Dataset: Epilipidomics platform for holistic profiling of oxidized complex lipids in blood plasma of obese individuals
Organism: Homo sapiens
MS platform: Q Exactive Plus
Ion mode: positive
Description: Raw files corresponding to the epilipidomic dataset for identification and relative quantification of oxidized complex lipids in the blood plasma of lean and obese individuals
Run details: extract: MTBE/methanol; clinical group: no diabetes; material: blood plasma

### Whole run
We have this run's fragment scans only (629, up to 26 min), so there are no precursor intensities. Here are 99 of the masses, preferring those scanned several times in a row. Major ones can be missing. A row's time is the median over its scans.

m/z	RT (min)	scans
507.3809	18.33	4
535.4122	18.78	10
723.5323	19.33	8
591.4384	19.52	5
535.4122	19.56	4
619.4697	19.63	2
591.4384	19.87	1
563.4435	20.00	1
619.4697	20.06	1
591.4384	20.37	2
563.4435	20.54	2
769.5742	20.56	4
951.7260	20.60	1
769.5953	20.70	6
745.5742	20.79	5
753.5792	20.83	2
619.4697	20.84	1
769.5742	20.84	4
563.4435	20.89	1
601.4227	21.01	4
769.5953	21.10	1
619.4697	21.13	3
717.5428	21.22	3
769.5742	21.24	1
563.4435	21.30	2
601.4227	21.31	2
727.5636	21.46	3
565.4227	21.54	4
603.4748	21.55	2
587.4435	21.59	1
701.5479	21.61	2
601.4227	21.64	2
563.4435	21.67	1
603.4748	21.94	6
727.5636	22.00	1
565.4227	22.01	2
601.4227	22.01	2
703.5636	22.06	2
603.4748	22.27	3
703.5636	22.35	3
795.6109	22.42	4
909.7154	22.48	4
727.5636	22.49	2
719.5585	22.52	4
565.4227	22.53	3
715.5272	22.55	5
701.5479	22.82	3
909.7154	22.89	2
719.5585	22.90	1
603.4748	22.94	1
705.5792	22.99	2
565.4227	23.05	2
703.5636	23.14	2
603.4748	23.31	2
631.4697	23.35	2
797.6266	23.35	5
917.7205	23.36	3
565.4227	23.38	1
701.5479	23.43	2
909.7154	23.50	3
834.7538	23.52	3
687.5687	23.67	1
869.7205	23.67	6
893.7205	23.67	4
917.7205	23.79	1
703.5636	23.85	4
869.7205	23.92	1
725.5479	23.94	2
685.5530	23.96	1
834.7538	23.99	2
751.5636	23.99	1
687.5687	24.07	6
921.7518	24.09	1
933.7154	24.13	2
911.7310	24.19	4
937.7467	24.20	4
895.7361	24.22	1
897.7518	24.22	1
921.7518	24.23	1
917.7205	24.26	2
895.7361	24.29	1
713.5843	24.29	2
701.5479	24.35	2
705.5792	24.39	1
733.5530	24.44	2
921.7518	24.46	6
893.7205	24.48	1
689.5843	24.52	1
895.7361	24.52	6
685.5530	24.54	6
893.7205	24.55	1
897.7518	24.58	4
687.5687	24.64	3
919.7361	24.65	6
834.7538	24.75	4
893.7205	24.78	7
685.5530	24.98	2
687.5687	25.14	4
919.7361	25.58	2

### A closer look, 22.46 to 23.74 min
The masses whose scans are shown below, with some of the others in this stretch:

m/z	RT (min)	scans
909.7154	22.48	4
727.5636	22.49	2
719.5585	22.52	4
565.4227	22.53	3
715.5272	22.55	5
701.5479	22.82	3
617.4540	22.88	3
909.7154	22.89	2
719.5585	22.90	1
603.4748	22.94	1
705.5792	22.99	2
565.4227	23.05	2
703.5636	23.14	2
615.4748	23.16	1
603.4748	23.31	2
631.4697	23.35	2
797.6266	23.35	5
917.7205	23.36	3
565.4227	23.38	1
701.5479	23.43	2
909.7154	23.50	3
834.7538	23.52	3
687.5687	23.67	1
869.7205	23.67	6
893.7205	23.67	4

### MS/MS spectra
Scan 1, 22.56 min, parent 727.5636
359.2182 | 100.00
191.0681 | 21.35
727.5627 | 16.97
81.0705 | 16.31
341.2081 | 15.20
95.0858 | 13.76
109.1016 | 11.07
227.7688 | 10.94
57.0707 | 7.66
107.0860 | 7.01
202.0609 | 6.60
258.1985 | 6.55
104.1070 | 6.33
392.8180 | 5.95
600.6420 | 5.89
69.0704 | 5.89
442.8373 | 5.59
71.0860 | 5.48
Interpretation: Ion formula probably C47H76NaO4+.

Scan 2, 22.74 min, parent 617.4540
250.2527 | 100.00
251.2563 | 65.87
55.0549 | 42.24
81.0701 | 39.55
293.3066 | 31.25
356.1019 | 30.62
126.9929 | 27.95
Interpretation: Ion formula probably C34H66O7P+. This scan alone may not settle the call. Some main peaks are unassigned, so the spectrum may be mixed.

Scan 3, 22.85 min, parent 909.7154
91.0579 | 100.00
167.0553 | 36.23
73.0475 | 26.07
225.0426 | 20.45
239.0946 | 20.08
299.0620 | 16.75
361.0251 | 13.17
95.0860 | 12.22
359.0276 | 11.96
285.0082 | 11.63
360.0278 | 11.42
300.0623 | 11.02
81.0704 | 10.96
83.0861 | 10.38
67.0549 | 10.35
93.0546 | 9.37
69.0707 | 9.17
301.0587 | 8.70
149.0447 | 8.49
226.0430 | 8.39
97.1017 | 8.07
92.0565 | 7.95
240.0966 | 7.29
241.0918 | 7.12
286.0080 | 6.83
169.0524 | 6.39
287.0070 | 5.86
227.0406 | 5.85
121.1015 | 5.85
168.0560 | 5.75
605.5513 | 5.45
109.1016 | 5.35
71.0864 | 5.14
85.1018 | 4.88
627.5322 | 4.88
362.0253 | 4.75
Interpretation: By mass alone: 149.0447 C5H9O5+, 121.1015 C9H13+, 109.1016 C8H13+, 97.1017 C7H13+, 95.0860 C7H11+, 93.0546 C3H9O3+, 83.0861 C6H11+, 81.0704 C6H9+, 67.0549 C5H7+. No formula scored well. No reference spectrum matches.

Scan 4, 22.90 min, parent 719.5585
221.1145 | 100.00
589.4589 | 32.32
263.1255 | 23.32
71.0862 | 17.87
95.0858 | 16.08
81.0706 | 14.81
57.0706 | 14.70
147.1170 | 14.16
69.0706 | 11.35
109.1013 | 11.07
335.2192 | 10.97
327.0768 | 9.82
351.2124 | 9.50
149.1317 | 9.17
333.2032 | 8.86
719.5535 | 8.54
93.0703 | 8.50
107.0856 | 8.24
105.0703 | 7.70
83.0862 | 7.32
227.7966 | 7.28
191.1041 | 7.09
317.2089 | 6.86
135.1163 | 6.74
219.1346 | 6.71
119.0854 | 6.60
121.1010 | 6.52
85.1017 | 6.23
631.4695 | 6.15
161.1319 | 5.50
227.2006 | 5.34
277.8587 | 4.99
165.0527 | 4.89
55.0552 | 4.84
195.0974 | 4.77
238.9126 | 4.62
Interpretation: By mass alone: 147.1170 C11H15+, 109.1013 C8H13+, 107.0856 C8H11+, 105.0703 C8H9+, 95.0858 C7H11+, 93.0703 C7H9+, 85.1017 C6H13+, 83.0862 C6H11+, 81.0706 C6H9+, 71.0862 C5H11+, 69.0706 C5H9+. No formula scored well. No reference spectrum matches.

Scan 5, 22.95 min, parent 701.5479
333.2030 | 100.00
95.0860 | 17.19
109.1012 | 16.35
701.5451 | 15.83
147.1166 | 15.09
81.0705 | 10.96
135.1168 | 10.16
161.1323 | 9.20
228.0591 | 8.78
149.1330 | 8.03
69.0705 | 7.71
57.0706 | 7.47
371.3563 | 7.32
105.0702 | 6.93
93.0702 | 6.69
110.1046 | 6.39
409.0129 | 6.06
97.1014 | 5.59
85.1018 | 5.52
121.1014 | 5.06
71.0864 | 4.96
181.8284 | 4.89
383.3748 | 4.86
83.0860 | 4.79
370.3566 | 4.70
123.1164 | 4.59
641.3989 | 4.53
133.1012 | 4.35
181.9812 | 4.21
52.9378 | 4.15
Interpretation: Ion formula probably C45H74NaO4+.

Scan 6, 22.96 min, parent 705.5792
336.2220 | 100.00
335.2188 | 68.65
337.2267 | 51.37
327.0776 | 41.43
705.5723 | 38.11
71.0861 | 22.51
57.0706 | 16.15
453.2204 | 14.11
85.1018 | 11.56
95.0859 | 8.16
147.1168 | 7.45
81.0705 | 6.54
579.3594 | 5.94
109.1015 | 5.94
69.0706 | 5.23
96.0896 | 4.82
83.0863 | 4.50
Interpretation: By mass alone: 109.1015 C8H13+, 95.0859 C7H11+, 85.1018 C6H13+, 81.0705 C6H9+, 71.0861 C5H11+, 69.0706 C5H9+. No formula scored well. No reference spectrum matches.

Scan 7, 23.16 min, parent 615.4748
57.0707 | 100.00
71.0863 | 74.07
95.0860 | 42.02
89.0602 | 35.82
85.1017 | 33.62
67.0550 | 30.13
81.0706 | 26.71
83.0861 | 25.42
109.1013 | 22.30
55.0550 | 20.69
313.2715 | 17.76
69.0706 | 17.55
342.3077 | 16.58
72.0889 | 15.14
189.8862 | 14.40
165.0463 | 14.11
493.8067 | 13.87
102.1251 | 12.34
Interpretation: By mass alone: 109.1013 C8H13+, 95.0860 C7H11+, 89.0602 C4H9O2+, 85.1017 C6H13+, 83.0861 C6H11+, 81.0706 C6H9+, 71.0863 C5H11+, 69.0706 C5H9+. Often a marker: 89.0602 (polyethylene glycol unit); isomers are possible. No formula scored well. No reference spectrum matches.

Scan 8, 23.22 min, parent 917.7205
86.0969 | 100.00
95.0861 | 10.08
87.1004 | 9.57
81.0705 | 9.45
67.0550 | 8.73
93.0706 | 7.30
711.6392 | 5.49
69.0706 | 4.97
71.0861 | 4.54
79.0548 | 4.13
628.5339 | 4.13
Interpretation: By mass alone: 95.0861 C7H11+, 93.0706 C7H9+, 86.0969 C5H12N+, 81.0705 C6H9+. Often a marker: 86.0969 (leucine or isoleucine immonium); isomers are possible. No formula scored well. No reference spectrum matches.

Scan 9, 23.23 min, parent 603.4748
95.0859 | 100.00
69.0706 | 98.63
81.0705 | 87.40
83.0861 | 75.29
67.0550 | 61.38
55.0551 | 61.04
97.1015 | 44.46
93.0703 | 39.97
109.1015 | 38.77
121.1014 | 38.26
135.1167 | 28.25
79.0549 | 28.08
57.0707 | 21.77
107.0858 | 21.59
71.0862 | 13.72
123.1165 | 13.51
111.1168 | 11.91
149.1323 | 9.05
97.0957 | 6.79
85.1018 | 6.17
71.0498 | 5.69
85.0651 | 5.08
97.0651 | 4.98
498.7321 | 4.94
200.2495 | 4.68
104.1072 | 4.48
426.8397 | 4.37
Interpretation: Formula candidates: C34H68O6P+ 0.57. The first would be C34H67O6P as [M+H]+. If C34H68O6P+: assigned product ions: 149.1323 C11H17+, 135.1167 C10H15+, 123.1165 C9H15+, 121.1014 C9H13+, 111.1168 C8H15+, 109.1015 C8H13+, 107.0858 C8H11+, 97.1015 C7H13+, 97.0651 C6H9O+, 95.0859 C7H11+, 93.0703 C7H9+, 85.1018 C6H13+, 85.0651 C5H9O+, 83.0861 C6H11+, 81.0705 C6H9+, 79.0549 C6H7+, 71.0862 C5H11+, 71.0498 C4H7O+, 69.0706 C5H9+, 67.0550 C5H7+, 57.0707 C4H9+, 55.0551 C4H7+. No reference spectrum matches.

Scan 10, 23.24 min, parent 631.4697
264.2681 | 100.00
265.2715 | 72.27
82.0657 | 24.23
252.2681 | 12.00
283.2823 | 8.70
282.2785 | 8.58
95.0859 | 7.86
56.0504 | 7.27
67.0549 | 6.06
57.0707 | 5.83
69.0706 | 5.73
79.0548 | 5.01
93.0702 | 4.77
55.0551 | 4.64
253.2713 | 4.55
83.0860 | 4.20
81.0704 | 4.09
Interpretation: By mass alone: 95.0859 C7H11+, 82.0657 C5H8N+, 79.0548 C6H7+, 69.0706 C5H9+, 67.0549 C5H7+. No formula scored well. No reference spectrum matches.

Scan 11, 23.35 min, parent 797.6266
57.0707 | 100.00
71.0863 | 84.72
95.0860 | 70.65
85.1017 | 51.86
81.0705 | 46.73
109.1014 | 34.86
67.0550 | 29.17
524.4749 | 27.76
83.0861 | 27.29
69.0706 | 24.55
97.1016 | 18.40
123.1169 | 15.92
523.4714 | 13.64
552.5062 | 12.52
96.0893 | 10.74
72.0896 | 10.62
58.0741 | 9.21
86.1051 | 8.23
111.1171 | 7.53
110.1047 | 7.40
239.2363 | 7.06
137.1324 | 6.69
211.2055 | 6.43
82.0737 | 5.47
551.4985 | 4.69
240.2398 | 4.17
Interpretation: By mass alone: 123.1169 C9H15+, 111.1171 C8H15+, 109.1014 C8H13+, 97.1016 C7H13+, 95.0860 C7H11+, 85.1017 C6H13+, 83.0861 C6H11+, 81.0705 C6H9+, 71.0863 C5H11+, 69.0706 C5H9+. No formula scored well. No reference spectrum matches.

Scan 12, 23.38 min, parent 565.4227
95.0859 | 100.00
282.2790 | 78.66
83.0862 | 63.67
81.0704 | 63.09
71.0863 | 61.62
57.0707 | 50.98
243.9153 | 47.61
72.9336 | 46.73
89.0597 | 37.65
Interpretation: Tentatively the lipid LPA 27:0 (C30H61O7P, [M+H]+). Estimated probability 0.57.
Peaks: 57.0707: C4H9+; 71.0863: C5H11+; 81.0704: C6H9+; 83.0862: C6H11+; 95.0859: C7H11+

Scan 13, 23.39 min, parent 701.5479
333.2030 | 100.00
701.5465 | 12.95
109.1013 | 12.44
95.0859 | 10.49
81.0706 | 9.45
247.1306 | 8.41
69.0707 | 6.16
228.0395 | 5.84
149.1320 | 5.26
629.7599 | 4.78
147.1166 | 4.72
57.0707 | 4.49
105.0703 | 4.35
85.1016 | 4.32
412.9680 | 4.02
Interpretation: Ion formula probably C45H74NaO4+.

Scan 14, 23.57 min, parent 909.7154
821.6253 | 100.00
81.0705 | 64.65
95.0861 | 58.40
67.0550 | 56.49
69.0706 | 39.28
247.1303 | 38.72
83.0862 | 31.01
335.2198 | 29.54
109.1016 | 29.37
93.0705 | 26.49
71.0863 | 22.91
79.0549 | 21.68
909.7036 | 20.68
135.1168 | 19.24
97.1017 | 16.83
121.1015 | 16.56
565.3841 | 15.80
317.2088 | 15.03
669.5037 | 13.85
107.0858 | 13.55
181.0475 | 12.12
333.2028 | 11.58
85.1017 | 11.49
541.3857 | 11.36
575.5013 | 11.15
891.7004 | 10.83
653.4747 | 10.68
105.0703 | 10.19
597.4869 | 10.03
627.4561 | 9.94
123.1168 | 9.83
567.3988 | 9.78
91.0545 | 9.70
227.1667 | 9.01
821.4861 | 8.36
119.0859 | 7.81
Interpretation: Ion formula probably C55H98NaO8+. Estimated probability 0.80.
Peaks: 67.0550: C5H7+; 69.0706: C5H9+; 71.0863: C5H11+; 79.0549: C6H7+; 81.0705: C6H9+; 83.0862: C6H11+; 85.1017: C6H13+; 91.0545: C7H7+; 93.0705: C7H9+; 95.0861: C7H11+; 97.1017: C7H13+; 105.0703: C8H9+; 107.0858: C8H11+; 109.1016: C8H13+; 119.0859: C9H11+; 121.1015: C9H13+; 123.1168: C9H15+; 135.1168: C10H15+; 181.0475: C7H10NaO4+; 335.2198: C18H32NaO4+; 597.4869: C37H66NaO4+

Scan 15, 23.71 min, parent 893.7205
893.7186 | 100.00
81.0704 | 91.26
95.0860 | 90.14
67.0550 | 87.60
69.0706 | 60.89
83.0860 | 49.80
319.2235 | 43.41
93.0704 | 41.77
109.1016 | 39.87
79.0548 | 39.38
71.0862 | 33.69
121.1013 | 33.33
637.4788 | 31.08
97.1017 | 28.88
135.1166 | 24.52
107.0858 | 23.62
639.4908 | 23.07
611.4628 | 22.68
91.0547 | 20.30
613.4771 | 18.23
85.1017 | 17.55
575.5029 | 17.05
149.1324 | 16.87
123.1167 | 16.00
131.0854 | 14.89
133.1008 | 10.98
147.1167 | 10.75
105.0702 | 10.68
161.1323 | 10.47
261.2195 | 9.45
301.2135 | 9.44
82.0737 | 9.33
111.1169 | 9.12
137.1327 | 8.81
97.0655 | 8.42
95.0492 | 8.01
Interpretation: By mass alone: 137.1327 C10H17+, 121.1013 C9H13+, 111.1169 C8H15+, 109.1016 C8H13+, 107.0858 C8H11+, 105.0702 C8H9+, 97.1017 C7H13+, 97.0655 C6H9O+, 95.0860 C7H11+, 95.0492 C6H7O+, 93.0704 C7H9+, 91.0547 C7H7+, 85.1017 C6H13+, 83.0860 C6H11+, 81.0704 C6H9+, 79.0548 C6H7+, 71.0862 C5H11+, 69.0706 C5H9+. Often a marker: 91.0547 (benzyl or tropylium); isomers are possible. No formula scored well. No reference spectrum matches.

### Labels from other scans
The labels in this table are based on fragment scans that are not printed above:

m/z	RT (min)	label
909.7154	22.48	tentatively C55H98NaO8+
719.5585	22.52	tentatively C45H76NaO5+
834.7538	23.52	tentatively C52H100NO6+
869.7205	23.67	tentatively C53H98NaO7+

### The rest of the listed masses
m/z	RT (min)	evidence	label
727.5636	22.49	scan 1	tentatively C47H76NaO4+
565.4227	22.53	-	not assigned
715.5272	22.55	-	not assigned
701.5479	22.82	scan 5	tentatively C45H74NaO4+
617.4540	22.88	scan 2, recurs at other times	tentatively C34H66O7P+ (the spectrum may be mixed) (perhaps background, or a peak's tail)
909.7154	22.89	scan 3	not assigned
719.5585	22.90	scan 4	not assigned
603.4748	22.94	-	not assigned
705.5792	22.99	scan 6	not assigned
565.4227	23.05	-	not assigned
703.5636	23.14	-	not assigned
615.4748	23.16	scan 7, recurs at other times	not assigned (perhaps background, or a peak's tail)
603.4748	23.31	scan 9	not assigned
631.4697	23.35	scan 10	not assigned
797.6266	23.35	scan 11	not assigned
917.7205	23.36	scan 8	not assigned
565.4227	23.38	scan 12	tentatively LPA 27:0, C30H61O7P [M+H]+
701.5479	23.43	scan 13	tentatively C45H74NaO4+
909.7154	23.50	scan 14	tentatively C55H98NaO8+
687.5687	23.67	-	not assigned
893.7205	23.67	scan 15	not assigned